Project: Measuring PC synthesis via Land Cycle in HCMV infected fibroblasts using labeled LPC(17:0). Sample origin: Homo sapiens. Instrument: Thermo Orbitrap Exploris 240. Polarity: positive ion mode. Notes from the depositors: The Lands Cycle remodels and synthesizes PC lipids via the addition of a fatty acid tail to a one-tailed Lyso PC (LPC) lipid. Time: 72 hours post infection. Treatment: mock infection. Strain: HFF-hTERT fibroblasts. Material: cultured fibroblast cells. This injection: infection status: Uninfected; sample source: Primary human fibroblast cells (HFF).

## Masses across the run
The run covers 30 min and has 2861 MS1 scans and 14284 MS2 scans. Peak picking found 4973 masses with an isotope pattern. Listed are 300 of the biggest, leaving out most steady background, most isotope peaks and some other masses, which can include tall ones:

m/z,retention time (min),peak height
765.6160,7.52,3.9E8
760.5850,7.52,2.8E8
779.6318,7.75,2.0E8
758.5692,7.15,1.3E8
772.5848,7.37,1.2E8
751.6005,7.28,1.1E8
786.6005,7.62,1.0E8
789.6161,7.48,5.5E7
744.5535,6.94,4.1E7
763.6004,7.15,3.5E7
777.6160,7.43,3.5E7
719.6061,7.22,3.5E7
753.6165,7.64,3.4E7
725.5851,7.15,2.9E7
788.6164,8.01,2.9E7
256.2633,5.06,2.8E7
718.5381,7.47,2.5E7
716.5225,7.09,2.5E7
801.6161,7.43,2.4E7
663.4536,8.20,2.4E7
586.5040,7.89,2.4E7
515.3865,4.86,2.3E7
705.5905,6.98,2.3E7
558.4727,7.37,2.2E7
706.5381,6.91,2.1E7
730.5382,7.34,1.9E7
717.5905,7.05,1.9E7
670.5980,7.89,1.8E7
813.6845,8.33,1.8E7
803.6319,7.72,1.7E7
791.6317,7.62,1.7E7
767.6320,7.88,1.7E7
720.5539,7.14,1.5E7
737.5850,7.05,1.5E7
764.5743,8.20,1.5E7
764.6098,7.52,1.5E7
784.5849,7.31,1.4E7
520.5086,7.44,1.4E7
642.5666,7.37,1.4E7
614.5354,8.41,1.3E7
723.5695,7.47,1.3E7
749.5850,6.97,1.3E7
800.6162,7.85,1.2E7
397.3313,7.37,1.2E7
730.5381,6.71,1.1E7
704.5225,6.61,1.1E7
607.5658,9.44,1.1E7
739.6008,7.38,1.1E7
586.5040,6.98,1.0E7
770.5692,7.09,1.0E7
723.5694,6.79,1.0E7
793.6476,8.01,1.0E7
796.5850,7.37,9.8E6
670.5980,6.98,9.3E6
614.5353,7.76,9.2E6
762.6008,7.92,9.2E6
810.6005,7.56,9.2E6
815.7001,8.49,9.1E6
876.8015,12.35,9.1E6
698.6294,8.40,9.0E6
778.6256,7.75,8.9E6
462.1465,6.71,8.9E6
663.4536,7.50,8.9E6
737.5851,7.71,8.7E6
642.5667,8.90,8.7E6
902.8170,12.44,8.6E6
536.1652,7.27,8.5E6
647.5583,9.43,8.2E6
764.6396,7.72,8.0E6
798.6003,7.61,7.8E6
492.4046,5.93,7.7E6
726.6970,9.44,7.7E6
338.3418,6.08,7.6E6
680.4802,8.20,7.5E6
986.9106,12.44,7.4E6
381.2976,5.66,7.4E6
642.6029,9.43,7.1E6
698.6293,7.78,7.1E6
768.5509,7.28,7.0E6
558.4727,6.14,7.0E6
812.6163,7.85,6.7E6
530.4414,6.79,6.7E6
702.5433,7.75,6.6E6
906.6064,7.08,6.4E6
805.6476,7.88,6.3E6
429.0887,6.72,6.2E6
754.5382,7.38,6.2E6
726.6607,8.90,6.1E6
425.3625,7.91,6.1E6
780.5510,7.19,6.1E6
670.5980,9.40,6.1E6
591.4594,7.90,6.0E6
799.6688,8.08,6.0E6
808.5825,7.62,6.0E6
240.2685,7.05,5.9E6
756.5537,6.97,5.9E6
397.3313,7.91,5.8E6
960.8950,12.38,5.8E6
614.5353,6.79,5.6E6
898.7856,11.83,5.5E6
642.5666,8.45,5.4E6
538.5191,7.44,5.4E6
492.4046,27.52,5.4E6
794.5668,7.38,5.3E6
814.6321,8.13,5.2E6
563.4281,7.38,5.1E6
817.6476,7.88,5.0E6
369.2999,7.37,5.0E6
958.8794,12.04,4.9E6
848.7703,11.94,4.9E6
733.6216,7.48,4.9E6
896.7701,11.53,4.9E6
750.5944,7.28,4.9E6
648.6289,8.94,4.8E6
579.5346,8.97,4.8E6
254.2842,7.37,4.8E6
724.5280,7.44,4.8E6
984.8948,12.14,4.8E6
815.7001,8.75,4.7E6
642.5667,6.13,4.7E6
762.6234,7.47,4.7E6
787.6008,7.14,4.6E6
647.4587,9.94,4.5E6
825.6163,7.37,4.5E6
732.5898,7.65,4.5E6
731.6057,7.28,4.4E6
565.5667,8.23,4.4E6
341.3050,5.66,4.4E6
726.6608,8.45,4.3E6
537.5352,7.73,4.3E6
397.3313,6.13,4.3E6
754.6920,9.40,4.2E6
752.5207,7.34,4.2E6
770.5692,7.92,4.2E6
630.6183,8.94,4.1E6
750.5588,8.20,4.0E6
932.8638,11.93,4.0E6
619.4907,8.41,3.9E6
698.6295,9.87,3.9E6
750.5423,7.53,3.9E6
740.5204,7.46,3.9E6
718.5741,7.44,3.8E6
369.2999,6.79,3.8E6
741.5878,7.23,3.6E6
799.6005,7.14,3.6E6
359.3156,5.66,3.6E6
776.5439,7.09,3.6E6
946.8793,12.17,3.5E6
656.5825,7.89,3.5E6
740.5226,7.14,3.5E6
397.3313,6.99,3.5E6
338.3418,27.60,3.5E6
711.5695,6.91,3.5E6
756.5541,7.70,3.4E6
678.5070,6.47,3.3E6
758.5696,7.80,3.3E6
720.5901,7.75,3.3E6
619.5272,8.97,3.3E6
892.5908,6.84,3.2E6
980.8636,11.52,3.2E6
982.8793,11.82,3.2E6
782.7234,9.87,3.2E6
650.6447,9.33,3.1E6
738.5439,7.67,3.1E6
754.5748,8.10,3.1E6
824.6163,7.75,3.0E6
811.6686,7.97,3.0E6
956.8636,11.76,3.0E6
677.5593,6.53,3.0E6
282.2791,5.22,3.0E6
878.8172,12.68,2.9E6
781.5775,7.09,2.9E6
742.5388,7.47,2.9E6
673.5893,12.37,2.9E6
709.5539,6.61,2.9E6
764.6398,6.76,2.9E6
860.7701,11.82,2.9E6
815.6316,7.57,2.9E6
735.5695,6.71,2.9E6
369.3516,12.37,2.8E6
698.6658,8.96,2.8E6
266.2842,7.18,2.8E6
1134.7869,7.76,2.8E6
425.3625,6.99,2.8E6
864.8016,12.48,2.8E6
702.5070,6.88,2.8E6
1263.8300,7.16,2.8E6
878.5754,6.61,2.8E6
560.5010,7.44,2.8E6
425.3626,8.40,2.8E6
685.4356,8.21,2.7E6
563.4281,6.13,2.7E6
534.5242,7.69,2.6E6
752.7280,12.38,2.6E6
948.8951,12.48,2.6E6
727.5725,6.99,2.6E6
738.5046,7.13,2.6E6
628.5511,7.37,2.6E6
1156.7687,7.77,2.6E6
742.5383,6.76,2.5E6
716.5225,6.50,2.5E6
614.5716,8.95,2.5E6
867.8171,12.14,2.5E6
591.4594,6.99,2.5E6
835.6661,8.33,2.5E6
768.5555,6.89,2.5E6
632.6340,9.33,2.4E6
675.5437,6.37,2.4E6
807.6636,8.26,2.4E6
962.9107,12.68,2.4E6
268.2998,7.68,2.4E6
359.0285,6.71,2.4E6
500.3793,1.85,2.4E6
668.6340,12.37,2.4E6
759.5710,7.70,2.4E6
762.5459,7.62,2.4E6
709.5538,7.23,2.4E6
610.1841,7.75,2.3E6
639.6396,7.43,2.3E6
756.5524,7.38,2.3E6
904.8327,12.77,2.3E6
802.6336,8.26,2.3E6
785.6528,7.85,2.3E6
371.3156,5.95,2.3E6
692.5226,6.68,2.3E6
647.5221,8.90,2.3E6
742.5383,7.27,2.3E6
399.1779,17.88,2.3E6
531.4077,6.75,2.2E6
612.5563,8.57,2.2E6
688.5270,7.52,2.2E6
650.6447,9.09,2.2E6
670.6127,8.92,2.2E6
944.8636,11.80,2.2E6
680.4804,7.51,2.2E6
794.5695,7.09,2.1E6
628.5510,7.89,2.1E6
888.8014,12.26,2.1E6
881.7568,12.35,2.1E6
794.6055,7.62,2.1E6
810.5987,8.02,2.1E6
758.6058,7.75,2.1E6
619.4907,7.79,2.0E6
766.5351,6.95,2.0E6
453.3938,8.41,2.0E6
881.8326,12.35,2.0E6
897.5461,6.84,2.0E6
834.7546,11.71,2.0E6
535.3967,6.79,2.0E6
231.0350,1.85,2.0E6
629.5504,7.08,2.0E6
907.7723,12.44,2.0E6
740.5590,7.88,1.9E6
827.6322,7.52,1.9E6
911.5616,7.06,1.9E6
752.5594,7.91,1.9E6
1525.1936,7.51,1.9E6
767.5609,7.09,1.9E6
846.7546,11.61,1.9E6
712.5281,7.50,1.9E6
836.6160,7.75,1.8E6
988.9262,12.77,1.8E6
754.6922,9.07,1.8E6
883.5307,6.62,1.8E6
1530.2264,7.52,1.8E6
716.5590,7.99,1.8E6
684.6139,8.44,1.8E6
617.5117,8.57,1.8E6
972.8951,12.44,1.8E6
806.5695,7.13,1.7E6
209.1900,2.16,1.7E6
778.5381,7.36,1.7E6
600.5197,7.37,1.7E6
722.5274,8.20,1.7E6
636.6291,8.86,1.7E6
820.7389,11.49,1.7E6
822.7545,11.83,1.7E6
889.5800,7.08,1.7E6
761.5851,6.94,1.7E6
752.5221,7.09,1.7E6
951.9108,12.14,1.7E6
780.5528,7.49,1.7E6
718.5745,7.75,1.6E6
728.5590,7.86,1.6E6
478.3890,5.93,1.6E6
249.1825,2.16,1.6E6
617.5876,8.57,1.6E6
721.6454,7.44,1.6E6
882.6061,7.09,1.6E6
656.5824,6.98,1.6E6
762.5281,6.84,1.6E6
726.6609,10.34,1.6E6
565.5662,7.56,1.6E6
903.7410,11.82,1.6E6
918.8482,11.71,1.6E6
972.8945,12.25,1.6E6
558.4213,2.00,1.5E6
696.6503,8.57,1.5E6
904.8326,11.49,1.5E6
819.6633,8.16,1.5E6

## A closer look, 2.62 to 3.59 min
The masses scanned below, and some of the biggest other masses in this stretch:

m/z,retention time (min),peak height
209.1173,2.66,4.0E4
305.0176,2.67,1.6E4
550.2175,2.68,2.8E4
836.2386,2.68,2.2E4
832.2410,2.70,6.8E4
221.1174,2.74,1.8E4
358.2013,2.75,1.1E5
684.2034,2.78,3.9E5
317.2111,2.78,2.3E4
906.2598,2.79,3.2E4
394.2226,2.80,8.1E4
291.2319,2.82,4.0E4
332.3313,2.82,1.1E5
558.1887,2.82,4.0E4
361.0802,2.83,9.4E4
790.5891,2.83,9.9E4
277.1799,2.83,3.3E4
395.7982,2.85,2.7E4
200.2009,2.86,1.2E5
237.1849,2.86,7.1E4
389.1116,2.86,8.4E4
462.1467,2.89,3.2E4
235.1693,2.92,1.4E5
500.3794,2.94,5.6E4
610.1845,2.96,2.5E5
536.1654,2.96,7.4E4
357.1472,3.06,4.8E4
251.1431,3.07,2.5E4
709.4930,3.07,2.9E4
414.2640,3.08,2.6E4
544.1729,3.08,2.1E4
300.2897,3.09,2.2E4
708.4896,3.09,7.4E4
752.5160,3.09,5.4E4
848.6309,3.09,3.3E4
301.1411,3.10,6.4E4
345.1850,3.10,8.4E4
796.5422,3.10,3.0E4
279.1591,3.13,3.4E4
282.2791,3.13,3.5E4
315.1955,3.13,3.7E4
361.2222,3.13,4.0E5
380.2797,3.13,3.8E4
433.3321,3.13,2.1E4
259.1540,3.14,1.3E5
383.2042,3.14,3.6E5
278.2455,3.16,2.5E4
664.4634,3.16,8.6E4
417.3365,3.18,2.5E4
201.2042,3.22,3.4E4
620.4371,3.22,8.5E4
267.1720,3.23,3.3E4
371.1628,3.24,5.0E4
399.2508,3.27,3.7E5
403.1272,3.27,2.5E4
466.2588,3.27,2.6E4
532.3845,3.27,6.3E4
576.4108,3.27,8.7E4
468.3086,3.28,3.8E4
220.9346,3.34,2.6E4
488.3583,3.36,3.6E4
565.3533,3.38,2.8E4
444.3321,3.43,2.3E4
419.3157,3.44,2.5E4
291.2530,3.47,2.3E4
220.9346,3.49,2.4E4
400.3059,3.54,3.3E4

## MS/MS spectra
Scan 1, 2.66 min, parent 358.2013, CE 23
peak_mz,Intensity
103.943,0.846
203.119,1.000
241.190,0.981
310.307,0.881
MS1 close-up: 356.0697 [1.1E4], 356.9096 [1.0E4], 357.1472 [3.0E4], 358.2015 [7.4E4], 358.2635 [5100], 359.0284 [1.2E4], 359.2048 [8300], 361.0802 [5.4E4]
Best ion formula, uncertain: C21H28NO4+. A better scan would help confirm this.

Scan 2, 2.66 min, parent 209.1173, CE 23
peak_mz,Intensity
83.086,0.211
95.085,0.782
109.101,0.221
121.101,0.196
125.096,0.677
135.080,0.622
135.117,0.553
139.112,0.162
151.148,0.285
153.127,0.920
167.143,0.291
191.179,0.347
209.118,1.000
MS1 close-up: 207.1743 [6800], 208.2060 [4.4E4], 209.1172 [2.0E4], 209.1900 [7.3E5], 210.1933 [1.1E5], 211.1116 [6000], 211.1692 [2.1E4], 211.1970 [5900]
Ion formula C12H17O3+; adduct and structure open.

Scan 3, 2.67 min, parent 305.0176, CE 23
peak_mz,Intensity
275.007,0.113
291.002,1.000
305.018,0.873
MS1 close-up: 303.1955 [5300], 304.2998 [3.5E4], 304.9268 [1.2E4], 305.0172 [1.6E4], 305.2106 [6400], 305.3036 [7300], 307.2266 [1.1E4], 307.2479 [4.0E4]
Likely metal adduct ion. A better scan would help confirm this. The spectrum may be mixed.

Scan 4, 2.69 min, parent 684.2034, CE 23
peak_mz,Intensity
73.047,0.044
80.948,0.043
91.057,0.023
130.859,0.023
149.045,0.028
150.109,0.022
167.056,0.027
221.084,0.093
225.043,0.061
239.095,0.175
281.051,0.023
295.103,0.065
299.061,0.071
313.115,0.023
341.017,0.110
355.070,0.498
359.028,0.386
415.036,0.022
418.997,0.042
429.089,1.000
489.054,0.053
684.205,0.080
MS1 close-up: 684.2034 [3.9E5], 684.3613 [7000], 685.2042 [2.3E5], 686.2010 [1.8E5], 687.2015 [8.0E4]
Likely siloxane background ion.

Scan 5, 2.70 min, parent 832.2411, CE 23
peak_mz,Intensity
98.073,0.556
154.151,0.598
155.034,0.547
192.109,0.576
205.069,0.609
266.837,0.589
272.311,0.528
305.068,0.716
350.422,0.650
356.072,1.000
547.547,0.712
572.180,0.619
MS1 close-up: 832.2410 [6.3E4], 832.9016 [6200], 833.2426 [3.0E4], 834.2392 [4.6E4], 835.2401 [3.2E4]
Likely siloxane background ion. A better scan would help confirm this.

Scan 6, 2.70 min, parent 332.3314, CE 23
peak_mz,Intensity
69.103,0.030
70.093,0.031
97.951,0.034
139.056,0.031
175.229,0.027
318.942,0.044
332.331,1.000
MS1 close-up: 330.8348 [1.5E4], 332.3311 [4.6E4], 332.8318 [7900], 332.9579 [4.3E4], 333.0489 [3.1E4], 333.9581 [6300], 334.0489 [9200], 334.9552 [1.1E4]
Ion formula C23H42N+; adduct and structure open. A better scan would help confirm this. The spectrum may be mixed.

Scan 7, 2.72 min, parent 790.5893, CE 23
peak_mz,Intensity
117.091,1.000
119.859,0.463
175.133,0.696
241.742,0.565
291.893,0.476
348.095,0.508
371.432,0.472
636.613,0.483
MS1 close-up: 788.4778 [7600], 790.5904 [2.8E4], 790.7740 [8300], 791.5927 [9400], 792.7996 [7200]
Ion formula C39H84NO14+; adduct and structure open. A better scan would help confirm this.

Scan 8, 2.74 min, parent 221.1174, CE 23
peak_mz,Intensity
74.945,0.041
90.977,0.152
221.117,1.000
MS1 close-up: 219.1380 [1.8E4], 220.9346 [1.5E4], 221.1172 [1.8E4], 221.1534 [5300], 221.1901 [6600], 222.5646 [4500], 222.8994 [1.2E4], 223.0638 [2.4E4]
Best ion formula, uncertain: C13H17O3+. A better scan would help confirm this. The spectrum may be mixed.

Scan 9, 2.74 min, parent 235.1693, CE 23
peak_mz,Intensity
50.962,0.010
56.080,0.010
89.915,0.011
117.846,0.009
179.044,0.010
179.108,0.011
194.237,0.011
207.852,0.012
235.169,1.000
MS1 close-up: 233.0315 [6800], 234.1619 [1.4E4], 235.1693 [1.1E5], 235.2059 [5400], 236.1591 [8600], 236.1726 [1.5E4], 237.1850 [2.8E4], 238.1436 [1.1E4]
Mass differences fit C4H8 to 179.108. Ion formula C15H23O2+; adduct and structure open. A better scan would help confirm this.

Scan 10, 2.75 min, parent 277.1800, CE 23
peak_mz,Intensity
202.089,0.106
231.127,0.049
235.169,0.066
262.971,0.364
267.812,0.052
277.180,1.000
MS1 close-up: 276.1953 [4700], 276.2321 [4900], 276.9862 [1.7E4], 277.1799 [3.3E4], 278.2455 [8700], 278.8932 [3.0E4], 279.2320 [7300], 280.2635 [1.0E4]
Mass differences fit C2H2O to 235.169. Best ion formula, uncertain: C17H25O3+. A better scan would help confirm this.

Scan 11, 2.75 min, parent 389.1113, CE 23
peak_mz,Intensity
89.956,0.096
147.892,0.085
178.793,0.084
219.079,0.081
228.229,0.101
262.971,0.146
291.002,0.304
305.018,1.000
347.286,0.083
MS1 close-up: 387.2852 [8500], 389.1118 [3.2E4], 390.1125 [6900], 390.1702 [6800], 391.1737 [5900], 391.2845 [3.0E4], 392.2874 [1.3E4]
Ranked ion formulas (unconfirmed): C13H25O11S+ 0.15.

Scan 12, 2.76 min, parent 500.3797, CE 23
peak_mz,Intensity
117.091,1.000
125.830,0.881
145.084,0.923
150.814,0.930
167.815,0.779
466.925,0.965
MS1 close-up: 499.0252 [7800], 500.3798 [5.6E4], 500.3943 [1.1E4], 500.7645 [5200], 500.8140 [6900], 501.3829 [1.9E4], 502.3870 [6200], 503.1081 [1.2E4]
Ion formula C24H54NO9+; adduct and structure open. A better scan would help confirm this. Some main peaks are unassigned, so the spectrum may be mixed.

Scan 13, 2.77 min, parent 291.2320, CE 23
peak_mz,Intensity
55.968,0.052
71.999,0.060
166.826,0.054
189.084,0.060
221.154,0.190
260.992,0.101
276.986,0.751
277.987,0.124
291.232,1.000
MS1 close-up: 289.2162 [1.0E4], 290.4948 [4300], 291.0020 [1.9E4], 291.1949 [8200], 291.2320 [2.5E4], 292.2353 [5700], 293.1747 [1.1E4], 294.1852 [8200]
Best ion formula, uncertain: C19H31O2+. A better scan would help confirm this. The spectrum may be mixed.

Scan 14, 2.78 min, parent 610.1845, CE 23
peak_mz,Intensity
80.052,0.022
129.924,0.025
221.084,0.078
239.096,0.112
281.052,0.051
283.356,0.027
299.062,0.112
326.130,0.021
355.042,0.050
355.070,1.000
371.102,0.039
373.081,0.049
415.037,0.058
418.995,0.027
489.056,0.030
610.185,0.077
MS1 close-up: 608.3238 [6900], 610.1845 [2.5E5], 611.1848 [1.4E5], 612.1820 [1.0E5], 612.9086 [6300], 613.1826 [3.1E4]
Likely siloxane background ion.

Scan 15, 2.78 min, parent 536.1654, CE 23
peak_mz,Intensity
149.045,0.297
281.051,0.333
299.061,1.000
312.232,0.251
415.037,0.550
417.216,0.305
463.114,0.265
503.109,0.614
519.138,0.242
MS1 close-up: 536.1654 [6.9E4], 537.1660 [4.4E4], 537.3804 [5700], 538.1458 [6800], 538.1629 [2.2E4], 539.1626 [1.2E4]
Mass differences fit NH3 to 519.138.

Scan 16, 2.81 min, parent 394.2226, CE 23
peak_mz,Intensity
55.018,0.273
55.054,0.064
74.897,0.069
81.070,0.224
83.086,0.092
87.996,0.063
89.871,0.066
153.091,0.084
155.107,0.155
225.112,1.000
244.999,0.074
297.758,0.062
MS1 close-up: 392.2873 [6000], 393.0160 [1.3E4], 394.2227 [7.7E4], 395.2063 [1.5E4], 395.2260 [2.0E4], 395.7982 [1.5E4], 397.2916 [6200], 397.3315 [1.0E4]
Best ion formula, uncertain: C21H32NO6+.

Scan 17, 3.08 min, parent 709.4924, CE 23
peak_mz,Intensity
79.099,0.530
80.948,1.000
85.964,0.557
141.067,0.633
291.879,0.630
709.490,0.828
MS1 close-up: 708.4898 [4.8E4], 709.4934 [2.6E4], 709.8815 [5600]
Ion formula C36H70NO12+; adduct and structure open. What was isolated is the M+1 isotope of that ion.

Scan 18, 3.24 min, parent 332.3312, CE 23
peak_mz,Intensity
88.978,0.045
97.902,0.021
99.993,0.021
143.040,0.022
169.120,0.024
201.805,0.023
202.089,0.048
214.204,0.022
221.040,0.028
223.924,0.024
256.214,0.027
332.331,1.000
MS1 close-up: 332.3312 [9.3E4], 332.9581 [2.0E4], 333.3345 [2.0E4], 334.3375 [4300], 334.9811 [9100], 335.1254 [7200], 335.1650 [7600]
Ion formula C23H42N+; adduct and structure open. A better scan would help confirm this.

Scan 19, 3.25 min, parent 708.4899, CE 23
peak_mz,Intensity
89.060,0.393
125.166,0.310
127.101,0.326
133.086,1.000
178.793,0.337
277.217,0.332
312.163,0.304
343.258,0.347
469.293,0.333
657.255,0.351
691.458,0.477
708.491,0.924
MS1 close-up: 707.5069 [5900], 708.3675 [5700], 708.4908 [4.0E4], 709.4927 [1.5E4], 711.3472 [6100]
Ion formula C36H70NO12+; adduct and structure open. A better scan would help confirm this.

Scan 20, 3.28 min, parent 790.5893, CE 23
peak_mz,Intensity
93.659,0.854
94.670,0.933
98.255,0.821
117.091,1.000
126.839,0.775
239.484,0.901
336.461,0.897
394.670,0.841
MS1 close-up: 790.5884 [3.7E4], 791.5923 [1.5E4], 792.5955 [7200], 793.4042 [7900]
Best ion formula, uncertain: C39H84NO14+. A better scan would help confirm this. Some main peaks are unassigned, so the spectrum may be mixed.

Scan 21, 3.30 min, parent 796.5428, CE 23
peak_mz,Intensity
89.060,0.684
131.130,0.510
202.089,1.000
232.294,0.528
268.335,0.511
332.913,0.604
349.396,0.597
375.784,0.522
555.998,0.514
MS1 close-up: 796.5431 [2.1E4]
Best ion formula, uncertain: C40H78NO14+. A better scan would help confirm this. Some main peaks are unassigned, so the spectrum may be mixed.

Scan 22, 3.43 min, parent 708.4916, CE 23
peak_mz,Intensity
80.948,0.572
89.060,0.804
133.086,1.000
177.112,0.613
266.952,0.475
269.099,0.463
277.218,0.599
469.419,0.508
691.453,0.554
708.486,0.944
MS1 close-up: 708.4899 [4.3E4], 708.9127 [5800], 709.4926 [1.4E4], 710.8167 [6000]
Ion formula C36H70NO12+; adduct and structure open. A better scan would help confirm this.

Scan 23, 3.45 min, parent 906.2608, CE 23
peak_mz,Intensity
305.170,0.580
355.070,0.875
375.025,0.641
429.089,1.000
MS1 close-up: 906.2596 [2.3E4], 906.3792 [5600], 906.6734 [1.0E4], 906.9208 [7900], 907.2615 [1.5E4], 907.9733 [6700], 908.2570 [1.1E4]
Likely siloxane background ion. A better scan would help confirm this. The spectrum may be mixed.

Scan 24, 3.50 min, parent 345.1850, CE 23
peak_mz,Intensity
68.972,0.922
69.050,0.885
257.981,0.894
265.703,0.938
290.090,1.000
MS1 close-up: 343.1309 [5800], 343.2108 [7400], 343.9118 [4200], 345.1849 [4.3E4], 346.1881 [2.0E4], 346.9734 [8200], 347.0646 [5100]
Ion formula C24H25O2+; adduct and structure open. A better scan would help confirm this. Some main peaks are unassigned, so the spectrum may be mixed.

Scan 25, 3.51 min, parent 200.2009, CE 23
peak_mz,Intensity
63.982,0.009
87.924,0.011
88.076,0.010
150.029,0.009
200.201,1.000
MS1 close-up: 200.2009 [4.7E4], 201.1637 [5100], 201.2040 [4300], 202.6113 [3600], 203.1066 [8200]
Likely formula C12H25NO ([M+H]+, ion C12H26NO+).

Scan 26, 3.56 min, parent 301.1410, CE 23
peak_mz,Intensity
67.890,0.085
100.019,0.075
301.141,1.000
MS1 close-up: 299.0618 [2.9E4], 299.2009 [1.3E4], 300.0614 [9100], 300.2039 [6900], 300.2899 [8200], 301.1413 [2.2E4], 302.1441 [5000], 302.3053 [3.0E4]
Best ion formula, uncertain: C16H22NaO4+. A better scan would help confirm this.

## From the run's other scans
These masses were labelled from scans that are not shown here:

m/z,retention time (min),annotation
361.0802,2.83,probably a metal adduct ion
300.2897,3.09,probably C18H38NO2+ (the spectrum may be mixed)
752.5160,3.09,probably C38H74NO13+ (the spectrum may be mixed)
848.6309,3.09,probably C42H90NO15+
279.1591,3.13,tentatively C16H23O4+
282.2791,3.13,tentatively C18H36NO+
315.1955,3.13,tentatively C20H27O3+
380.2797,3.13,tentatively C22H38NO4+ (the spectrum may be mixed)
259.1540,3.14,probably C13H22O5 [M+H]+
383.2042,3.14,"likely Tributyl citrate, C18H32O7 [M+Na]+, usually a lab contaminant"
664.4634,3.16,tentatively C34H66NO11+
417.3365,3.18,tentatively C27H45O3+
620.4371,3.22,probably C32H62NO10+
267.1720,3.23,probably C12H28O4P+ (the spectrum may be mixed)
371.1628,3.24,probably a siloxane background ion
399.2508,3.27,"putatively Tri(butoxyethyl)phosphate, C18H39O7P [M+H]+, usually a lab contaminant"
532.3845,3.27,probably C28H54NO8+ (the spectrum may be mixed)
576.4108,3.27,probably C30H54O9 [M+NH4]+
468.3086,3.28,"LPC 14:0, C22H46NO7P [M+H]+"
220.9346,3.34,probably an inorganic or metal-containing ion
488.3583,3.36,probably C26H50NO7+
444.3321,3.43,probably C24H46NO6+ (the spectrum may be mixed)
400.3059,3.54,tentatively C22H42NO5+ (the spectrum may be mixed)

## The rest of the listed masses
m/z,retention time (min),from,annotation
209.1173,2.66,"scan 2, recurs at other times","C12H17O3+ (perhaps background, or a peak's tail)"
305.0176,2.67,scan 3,probably a metal adduct ion
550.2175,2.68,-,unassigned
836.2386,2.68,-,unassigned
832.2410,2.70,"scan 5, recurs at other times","probably a siloxane background ion (perhaps background, or a peak's tail)"
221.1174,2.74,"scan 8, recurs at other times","tentatively C13H17O3+ (the spectrum may be mixed) (perhaps background, or a peak's tail)"
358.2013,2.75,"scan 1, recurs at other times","tentatively C21H28NO4+ (perhaps background, or a peak's tail)"
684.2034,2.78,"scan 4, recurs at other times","probably a siloxane background ion (perhaps background, or a peak's tail)"
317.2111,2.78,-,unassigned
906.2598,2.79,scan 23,probably a siloxane background ion
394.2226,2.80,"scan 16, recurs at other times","tentatively C21H32NO6+ (perhaps background, or a peak's tail)"
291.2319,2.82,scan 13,tentatively C19H31O2+ (the spectrum may be mixed)
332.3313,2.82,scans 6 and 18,probably C23H42N+ (the spectrum may be mixed)
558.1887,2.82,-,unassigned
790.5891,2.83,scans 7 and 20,probably C39H84NO14+
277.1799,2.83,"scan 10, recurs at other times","tentatively C17H25O3+ (perhaps background, or a peak's tail)"
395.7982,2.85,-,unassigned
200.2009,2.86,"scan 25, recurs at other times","probably C12H25NO [M+H]+ (perhaps background, or a peak's tail)"
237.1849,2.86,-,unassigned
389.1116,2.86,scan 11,unassigned
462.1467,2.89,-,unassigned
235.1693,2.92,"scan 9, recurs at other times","probably C15H23O2+ (perhaps background, or a peak's tail)"
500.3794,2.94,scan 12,probably C24H54NO9+ (the spectrum may be mixed)
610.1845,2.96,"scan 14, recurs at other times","probably a siloxane background ion (perhaps background, or a peak's tail)"
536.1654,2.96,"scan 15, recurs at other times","unassigned (perhaps background, or a peak's tail)"
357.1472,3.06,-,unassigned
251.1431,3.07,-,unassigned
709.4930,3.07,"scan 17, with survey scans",probably an isotope peak of 708.4896
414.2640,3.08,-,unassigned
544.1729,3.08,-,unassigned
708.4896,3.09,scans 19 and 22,probably C36H70NO12+
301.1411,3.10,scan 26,tentatively C16H22NaO4+
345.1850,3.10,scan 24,probably C24H25O2+ (the spectrum may be mixed)
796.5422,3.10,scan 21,tentatively C40H78NO14+ (the spectrum may be mixed)
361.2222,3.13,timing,"probably [M+H]+ of the molecule that gives 383.2042 (likely Tributyl citrate), usually a lab contaminant"
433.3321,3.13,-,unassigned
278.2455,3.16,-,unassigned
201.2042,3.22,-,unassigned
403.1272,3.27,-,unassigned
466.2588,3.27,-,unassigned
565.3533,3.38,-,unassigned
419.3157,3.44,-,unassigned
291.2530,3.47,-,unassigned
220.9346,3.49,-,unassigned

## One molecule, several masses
- At 3.14 min, 2 masses probably come from one molecule, likely Tributyl citrate (C18H32O7), usually a lab contaminant: 383.2042 [M+Na]+ and 361.2222 [M+H]+.